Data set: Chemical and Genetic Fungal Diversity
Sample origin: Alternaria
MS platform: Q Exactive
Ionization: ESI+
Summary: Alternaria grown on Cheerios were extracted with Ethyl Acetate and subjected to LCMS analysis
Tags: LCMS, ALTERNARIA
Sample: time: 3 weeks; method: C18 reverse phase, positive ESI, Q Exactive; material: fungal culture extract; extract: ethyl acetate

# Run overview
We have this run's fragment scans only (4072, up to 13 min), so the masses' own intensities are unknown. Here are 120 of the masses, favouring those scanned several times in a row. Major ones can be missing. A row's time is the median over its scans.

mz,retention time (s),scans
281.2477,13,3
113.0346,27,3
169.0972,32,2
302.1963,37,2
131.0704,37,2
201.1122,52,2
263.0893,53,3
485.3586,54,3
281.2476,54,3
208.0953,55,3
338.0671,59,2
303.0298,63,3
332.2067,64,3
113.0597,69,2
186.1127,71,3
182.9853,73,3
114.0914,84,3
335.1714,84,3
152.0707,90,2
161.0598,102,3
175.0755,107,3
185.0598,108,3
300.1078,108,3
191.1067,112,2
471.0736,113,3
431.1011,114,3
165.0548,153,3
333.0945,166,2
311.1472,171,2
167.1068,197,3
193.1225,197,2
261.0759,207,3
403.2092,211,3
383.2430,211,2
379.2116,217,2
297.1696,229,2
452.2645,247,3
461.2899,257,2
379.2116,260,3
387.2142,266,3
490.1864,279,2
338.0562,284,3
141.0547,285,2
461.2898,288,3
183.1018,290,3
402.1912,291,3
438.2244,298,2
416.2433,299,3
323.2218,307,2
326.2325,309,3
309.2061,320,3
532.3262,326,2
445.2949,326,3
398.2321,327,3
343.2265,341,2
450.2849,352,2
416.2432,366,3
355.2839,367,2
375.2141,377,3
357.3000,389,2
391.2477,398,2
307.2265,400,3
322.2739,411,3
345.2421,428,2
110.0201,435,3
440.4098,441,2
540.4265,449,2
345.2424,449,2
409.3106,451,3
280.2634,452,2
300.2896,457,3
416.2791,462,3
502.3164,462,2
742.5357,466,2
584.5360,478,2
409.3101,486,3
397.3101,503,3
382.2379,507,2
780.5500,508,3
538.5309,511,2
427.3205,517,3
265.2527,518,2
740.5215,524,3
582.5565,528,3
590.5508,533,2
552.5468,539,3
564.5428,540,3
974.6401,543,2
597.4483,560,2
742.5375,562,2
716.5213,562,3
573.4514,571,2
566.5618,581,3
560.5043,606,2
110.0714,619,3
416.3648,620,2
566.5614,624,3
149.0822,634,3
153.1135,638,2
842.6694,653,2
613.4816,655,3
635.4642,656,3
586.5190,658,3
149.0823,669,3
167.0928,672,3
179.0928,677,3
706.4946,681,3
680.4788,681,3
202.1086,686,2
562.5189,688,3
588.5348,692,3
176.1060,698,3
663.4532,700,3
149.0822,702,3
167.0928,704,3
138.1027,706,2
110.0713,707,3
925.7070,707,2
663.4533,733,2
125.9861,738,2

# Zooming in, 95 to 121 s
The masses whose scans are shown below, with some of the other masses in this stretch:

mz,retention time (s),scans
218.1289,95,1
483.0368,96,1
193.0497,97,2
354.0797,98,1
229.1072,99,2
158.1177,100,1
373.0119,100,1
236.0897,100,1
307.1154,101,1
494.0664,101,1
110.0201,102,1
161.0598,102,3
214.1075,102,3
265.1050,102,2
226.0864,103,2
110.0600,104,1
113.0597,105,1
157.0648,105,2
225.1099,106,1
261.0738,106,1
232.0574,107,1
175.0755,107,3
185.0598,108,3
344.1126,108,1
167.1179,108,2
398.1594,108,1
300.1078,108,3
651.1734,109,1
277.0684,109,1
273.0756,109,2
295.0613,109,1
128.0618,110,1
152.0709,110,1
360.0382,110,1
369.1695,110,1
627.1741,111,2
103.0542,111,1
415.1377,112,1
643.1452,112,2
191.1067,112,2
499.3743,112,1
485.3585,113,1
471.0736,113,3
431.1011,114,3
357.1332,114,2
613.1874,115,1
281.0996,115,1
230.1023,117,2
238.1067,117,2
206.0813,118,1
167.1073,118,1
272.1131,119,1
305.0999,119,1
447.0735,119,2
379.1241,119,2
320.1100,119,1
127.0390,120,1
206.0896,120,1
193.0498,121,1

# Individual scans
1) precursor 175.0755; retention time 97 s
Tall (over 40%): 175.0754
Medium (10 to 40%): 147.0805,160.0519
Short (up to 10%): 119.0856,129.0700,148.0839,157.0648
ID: Ion formula C11H11O2+; adduct and structure open. Confidence 1.00.
Peaks:
129.0700: C10H9+ (loss of CH2O2)
147.0805: C10H11O+ (loss of CO)
157.0648: C11H9O+ (loss of H2O)
160.0519: C10H8O2+•
175.0754: C11H11O2+ (precursor)

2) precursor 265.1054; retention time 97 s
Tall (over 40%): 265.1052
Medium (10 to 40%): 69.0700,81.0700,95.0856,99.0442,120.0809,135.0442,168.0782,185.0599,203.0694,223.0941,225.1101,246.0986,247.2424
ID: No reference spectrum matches. Formula: undetermined. Precursor loses C2H2O to 223.0941. Low-mass fragments fit 120.0809 C8H10N+, 99.0442 C5H7O2+, 95.0856 C7H11+, 81.0700 C6H9+, 69.0700 C5H9+. Commonly read as 120.0809 (phenylalanine immonium), though other structures fit.

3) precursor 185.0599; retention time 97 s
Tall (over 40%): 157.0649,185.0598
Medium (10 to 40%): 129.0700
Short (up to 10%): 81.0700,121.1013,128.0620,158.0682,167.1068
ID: Ion C12H9O2+, likely [M+H]+ of C12H8O2; structure open. Confidence 0.75.
Peaks:
129.0700: C10H9+ (loss of C2O2)
157.0649: C11H9O+ (loss of CO)
185.0598: C12H9O2+ (precursor)

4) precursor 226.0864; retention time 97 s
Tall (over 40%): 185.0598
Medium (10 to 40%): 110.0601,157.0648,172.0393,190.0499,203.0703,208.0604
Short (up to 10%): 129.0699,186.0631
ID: Best ion formula, uncertain: C14H12NO2+. A better scan would help confirm this. Confidence 0.76.
Peaks:
110.0601: C6H8NO+
157.0648: C11H9O+ (loss of C3H3NO)
172.0393: C10H6NO2+ (loss of C4H6)
185.0598: C12H9O2+ (loss of C2H3N)

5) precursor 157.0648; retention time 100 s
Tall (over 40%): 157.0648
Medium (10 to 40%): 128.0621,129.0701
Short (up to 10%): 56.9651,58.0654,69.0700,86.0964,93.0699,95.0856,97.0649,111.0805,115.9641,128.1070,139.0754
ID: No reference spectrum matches. Formula: undetermined. Precursor loses CO to 129.0701. Low-mass fragments fit 129.0701 C10H9+, 95.0856 C7H11+, 93.0699 C7H9+.

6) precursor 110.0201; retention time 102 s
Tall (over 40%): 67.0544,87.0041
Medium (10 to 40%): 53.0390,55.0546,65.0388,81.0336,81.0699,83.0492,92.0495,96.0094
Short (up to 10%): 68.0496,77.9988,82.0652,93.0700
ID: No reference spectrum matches. Formula: undetermined. Low-mass fragments fit 65.0388 C5H5+.

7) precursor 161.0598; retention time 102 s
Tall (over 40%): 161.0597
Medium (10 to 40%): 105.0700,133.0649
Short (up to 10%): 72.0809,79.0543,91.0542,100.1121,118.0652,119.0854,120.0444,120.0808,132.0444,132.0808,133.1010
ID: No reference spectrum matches. Formula: undetermined. Precursor loses CO to 133.0649. Low-mass fragments fit 105.0700 C8H9+, 91.0542 C7H7+, 79.0543 C6H7+, 72.0809 C4H10N+. Commonly read as 91.0542 (benzyl or tropylium), though other structures fit.

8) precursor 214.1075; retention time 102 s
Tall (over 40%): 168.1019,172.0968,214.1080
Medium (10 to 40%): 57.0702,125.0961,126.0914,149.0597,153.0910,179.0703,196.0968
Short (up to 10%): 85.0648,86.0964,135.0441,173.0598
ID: Ion formula C10H16NO4+; adduct and structure open. Confidence 1.00.
Peaks:
57.0702: C4H9+
85.0648: C5H9O+
86.0964: C5H12N+
125.0961: C8H13O+ (loss of C2H3NO3)
126.0914: C7H12NO+ (loss of C3H4O3)
135.0441: C8H7O2+
149.0597: C9H9O2+
153.0910: C9H13O2+ (loss of CH3NO2)
168.1019: C9H14NO2+ (loss of CH2O2)
172.0968: C8H14NO3+ (loss of C2H2O)
179.0703: C10H11O3+ (loss of H2O + NH3)
196.0968: C10H14NO3+ (loss of H2O)
214.1080: C10H16NO4+ (precursor)

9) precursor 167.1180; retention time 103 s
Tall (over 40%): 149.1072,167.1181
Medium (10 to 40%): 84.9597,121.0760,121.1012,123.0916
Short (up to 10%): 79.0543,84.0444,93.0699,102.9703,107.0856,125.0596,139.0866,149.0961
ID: Ion formula C9H15N2O+; adduct and structure open. Confidence 0.99.
Peaks:
79.0543: C6H7+ (loss of C3H8N2O)
84.0444: C4H6NO+ (loss of C5H9N)
93.0699: C7H9+ (loss of C2H6N2O)
107.0856: C8H11+ (loss of CH4N2O)
121.0760: C7H9N2+ (loss of C2H6O)
123.0916: C7H11N2+ (loss of C2H4O)
139.0866: C7H11N2O+ (loss of C2H4)
149.1072: C9H13N2+ (loss of H2O)
167.1181: C9H15N2O+ (precursor)

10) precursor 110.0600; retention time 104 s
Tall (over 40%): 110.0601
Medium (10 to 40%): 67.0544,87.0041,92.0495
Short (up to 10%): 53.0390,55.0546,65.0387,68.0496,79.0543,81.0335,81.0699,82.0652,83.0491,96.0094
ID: Ion C6H8NO+, likely [M+H]+ of C6H7NO; structure open. Confidence 0.89.
Peaks:
53.0390: C4H5+ (loss of C2H3NO)
55.0546: C4H7+ (loss of C2HNO)
65.0387: C5H5+ (loss of CH3NO)
67.0544: C5H7+ (loss of HNCO)
68.0496: C4H6N+ (loss of C2H2O)
81.0335: C5H5O+ (loss of CH3N)
82.0652: C5H8N+ (loss of CO)
83.0491: C5H7O+ (loss of HCN)
92.0495: C6H6N+ (loss of H2O)
110.0601: C6H8NO+ (precursor)
Possible structures for C6H7NO [M+H]+ (probability):
2-aminophenol, Nc1ccccc1O (0.05)
2-methyl-4-oxopent-2-enenitrile, CC(=O)C=C(C)C#N (0.04)
3-oxocyclopentanecarbonitrile, N#CC1CCC(=O)C1 (0.03)
other (0.88)

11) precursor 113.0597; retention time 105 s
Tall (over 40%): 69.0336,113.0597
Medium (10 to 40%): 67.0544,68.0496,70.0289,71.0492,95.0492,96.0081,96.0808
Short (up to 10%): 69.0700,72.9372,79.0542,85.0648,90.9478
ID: Ion formula C6H9O2+; adduct and structure open.

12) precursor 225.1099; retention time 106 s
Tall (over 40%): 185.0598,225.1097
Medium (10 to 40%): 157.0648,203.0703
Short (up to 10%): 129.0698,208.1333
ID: Ion formula C10H18NaO4+; adduct and structure open. Another ion of the same compound would help confirm this. Some main peaks are unassigned, so the spectrum may be mixed.

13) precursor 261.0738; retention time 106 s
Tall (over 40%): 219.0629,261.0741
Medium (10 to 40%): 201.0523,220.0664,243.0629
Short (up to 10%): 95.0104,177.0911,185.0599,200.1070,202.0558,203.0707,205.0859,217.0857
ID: Likely calcium adduct ion: CaC6H18N2O5Na+. Confidence 0.63.

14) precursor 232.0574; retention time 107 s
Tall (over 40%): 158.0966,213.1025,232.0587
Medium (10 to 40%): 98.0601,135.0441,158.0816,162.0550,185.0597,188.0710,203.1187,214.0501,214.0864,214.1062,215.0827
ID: Best ion formula, uncertain: C10H11NNaO4+. A better scan would help confirm this.

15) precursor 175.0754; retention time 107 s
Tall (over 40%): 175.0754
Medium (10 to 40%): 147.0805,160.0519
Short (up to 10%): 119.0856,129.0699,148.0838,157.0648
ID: Ion formula C11H11O2+; adduct and structure open. Confidence 1.00.
Peaks:
119.0856: C9H11+ (loss of C2O2)
129.0699: C10H9+ (loss of CH2O2)
147.0805: C10H11O+ (loss of CO)
157.0648: C11H9O+ (loss of H2O)
160.0519: C10H8O2+•
175.0754: C11H11O2+ (precursor)

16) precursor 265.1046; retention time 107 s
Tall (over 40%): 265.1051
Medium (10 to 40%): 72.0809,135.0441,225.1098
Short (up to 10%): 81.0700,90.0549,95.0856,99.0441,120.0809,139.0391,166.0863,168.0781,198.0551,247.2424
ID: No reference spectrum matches. Formula: undetermined. Low-mass fragments fit 139.0391 C7H7O3+, 120.0809 C8H10N+, 99.0441 C5H7O2+, 95.0856 C7H11+, 90.0549 C3H8NO2+, 81.0700 C6H9+, 72.0809 C4H10N+. Commonly read as 120.0809 (phenylalanine immonium), though other structures fit.

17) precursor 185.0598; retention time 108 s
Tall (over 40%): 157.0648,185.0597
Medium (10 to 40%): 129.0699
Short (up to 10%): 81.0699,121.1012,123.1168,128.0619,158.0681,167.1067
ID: Ion C12H9O2+, likely [M+H]+ of C12H8O2; structure open. Confidence 0.75.
Peaks:
128.0619: C10H8+•
129.0699: C10H9+ (loss of C2O2)
157.0648: C11H9O+ (loss of CO)
185.0597: C12H9O2+ (precursor)

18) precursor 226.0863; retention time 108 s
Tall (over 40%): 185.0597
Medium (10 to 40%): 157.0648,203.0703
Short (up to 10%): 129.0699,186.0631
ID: Best ion formula, uncertain: C14H12NO2+. Confidence 0.77.
Peaks:
157.0648: C11H9O+ (loss of C3H3NO)
185.0597: C12H9O2+ (loss of C2H3N)

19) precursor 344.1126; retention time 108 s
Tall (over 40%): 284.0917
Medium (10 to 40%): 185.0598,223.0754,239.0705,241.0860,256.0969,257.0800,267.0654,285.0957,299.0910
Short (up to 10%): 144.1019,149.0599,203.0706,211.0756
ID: Ion formula C18H18NO6+; adduct and structure open. Confidence 0.94.
Peaks:
149.0599: C9H9O2+
185.0598: C12H9O2+
203.0706: C12H11O3+
211.0756: C14H11O2+
223.0754: C15H11O2+
239.0705: C15H11O3+
241.0860: C15H13O3+
256.0969: C15H14NO3+ (loss of C3H4O3)
257.0800: C15H13O4+ (loss of C3H5NO2)
267.0654: C16H11O4+ (loss of C2H7NO2)
284.0917: C16H14NO4+ (loss of C2H4O2)
299.0910: C17H15O5+ (loss of CH3NO)

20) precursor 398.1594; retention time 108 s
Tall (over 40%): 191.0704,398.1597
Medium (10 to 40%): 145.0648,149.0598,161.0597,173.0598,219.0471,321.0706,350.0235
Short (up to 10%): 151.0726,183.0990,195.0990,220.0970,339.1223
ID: Best ion formula, uncertain: C22H24NO6+. Confidence 0.59.
Peaks:
145.0648: C10H9O+
149.0598: C9H9O2+
161.0597: C10H9O2+
173.0598: C11H9O2+
191.0704: C11H11O3+
220.0970: C12H14NO3+
339.1223: C20H19O5+ (loss of C2H5NO)
398.1597: C22H24NO6+ (precursor)

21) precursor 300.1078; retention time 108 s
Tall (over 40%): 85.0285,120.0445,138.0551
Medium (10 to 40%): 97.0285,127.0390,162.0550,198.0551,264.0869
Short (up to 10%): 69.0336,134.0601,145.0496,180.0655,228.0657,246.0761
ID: Ion C13H18NO7+, likely [M+H]+ of C13H17NO7; structure open. Confidence 1.00.
Peaks:
69.0336: C4H5O+
85.0285: C4H5O2+
97.0285: C5H5O2+
120.0445: C7H6NO+
127.0390: C6H7O3+
134.0601: C8H8NO+
138.0551: C7H8NO2+
145.0496: C6H9O4+
162.0550: C9H8NO2+
180.0655: C9H10NO3+
198.0551: C12H8NO2+
228.0657: C13H10NO3+
246.0761: C13H12NO4+ (loss of 3 H2O)
264.0869: C13H14NO5+ (loss of 2 H2O)
Possible structures for C13H17NO7 [M+H]+ (probability):
O=C(O)c1ccccc1NC1OC(CO)C(O)C(O)C1O (0.36)
anthraniloyl-O-glucose, Nc1ccccc1C(=O)OC1OC(CO)C(O)C(O)C1O (0.05)
other (0.59)

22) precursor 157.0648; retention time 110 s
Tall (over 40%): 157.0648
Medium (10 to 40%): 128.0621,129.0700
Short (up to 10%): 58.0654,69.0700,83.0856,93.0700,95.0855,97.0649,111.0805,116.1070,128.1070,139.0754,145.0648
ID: Best ion formula, uncertain: C11H9O+. Confidence 0.78.
Peaks:
128.0621: C10H8+•
129.0700: C10H9+ (loss of CO)
157.0648: C11H9O+ (precursor)

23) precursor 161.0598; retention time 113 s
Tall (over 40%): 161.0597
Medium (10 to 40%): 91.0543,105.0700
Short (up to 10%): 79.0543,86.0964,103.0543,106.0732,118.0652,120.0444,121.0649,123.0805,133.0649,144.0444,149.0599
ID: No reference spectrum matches. Formula: undetermined. Precursor loses CO to 133.0649. Low-mass fragments fit 121.0649 C8H9O+, 105.0700 C8H9+, 103.0543 C8H7+, 91.0543 C7H7+, 86.0964 C5H12N+, 79.0543 C6H7+. Commonly read as 91.0543 (benzyl or tropylium), though other structures fit.

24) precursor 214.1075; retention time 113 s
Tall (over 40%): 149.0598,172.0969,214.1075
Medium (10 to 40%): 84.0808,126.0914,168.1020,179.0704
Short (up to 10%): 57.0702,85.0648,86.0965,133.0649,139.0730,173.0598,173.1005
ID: Ion formula C10H16NO4+; adduct and structure open. Confidence 1.00.
Peaks:
57.0702: C4H9+
84.0808: C5H10N+
85.0648: C5H9O+
86.0965: C5H12N+
126.0914: C7H12NO+ (loss of C3H4O3)
133.0649: C9H9O+
149.0598: C9H9O2+
168.1020: C9H14NO2+ (loss of CH2O2)
172.0969: C8H14NO3+ (loss of C2H2O)
179.0704: C10H11O3+ (loss of H2O + NH3)
214.1075: C10H16NO4+ (precursor)

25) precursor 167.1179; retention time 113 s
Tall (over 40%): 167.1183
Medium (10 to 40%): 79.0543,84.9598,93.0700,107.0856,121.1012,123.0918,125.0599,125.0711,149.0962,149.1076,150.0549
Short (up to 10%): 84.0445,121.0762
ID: Ion formula C9H15N2O+; adduct and structure open. Confidence 0.99.
Peaks:
79.0543: C6H7+ (loss of C3H8N2O)
84.0445: C4H6NO+ (loss of C5H9N)
93.0700: C7H9+ (loss of C2H6N2O)
107.0856: C8H11+ (loss of CH4N2O)
121.0762: C7H9N2+ (loss of C2H6O)
123.0918: C7H11N2+ (loss of C2H4O)
125.0711: C6H9N2O+ (loss of C3H6)
149.1076: C9H13N2+ (loss of H2O)
167.1183: C9H15N2O+ (precursor)

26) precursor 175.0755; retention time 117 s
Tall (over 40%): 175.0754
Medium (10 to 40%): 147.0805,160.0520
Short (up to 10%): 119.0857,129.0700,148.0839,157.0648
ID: Ion formula C11H11O2+; adduct and structure open. Confidence 1.00.
Peaks:
119.0857: C9H11+ (loss of C2O2)
129.0700: C10H9+ (loss of CH2O2)
147.0805: C10H11O+ (loss of CO)
157.0648: C11H9O+ (loss of H2O)
160.0520: C10H8O2+•
175.0754: C11H11O2+ (precursor)

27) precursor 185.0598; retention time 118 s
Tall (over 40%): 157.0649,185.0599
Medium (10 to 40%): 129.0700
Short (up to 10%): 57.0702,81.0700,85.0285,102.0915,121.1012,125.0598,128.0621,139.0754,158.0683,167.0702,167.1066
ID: Ion C12H9O2+, likely [M+H]+ of C12H8O2; structure open. Confidence 0.75.
Peaks:
85.0285: C4H5O2+
128.0621: C10H8+•
129.0700: C10H9+ (loss of C2O2)
157.0649: C11H9O+ (loss of CO)
185.0599: C12H9O2+ (precursor)

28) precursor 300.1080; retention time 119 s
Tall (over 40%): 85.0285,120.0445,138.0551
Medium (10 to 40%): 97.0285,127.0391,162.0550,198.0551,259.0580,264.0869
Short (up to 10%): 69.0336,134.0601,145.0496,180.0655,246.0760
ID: Ion C13H18NO7+, likely [M+H]+ of C13H17NO7; structure open. Confidence 1.00.
Peaks:
69.0336: C4H5O+
85.0285: C4H5O2+
97.0285: C5H5O2+
120.0445: C7H6NO+
127.0391: C6H7O3+
134.0601: C8H8NO+
138.0551: C7H8NO2+
145.0496: C6H9O4+
162.0550: C9H8NO2+
180.0655: C9H10NO3+
198.0551: C12H8NO2+
246.0760: C13H12NO4+ (loss of 3 H2O)
264.0869: C13H14NO5+ (loss of 2 H2O)
Possible structures for C13H17NO7 [M+H]+ (probability):
O=C(O)c1ccccc1NC1OC(CO)C(O)C(O)C1O (0.36)
anthraniloyl-O-glucose, Nc1ccccc1C(=O)OC1OC(CO)C(O)C(O)C1O (0.05)
other (0.59)

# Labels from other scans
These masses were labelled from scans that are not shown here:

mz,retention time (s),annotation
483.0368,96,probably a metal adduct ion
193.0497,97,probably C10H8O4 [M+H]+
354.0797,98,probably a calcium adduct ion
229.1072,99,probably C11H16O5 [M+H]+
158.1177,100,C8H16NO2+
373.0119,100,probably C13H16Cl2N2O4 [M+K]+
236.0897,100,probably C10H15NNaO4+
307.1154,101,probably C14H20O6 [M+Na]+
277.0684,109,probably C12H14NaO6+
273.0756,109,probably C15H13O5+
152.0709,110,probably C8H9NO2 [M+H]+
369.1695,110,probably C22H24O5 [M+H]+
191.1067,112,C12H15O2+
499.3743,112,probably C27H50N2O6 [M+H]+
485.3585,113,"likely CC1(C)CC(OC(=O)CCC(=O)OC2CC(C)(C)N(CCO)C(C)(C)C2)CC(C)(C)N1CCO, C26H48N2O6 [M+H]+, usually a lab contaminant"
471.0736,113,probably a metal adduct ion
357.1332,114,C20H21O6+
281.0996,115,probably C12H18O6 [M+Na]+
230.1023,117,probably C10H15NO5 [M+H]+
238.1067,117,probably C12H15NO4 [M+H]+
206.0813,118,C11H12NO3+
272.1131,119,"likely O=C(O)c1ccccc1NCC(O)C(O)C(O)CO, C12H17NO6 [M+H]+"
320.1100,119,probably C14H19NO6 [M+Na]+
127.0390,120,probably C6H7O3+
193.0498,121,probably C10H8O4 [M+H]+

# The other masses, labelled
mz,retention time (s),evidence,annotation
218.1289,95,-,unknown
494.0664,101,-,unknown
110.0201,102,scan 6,unknown
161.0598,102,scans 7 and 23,unknown
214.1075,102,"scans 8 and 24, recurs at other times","C10H16NO4+ (perhaps background, or a peak's tail)"
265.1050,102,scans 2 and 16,unknown
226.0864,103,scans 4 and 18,tentatively C14H12NO2+
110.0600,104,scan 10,probably C6H7NO [M+H]+
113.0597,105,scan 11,probably C6H9O2+
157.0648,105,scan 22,tentatively C11H9O+
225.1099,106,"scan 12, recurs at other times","probably C10H18NaO4+ (the spectrum may be mixed) (perhaps background, or a peak's tail)"
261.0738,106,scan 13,probably a calcium adduct ion
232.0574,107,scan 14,tentatively C10H11NNaO4+
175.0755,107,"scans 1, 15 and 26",C11H11O2+
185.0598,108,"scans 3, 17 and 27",probably C12H8O2 [M+H]+
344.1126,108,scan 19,C18H18NO6+
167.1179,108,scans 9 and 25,C9H15N2O+
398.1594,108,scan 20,tentatively C22H24NO6+
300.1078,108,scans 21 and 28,probably C13H17NO7 [M+H]+
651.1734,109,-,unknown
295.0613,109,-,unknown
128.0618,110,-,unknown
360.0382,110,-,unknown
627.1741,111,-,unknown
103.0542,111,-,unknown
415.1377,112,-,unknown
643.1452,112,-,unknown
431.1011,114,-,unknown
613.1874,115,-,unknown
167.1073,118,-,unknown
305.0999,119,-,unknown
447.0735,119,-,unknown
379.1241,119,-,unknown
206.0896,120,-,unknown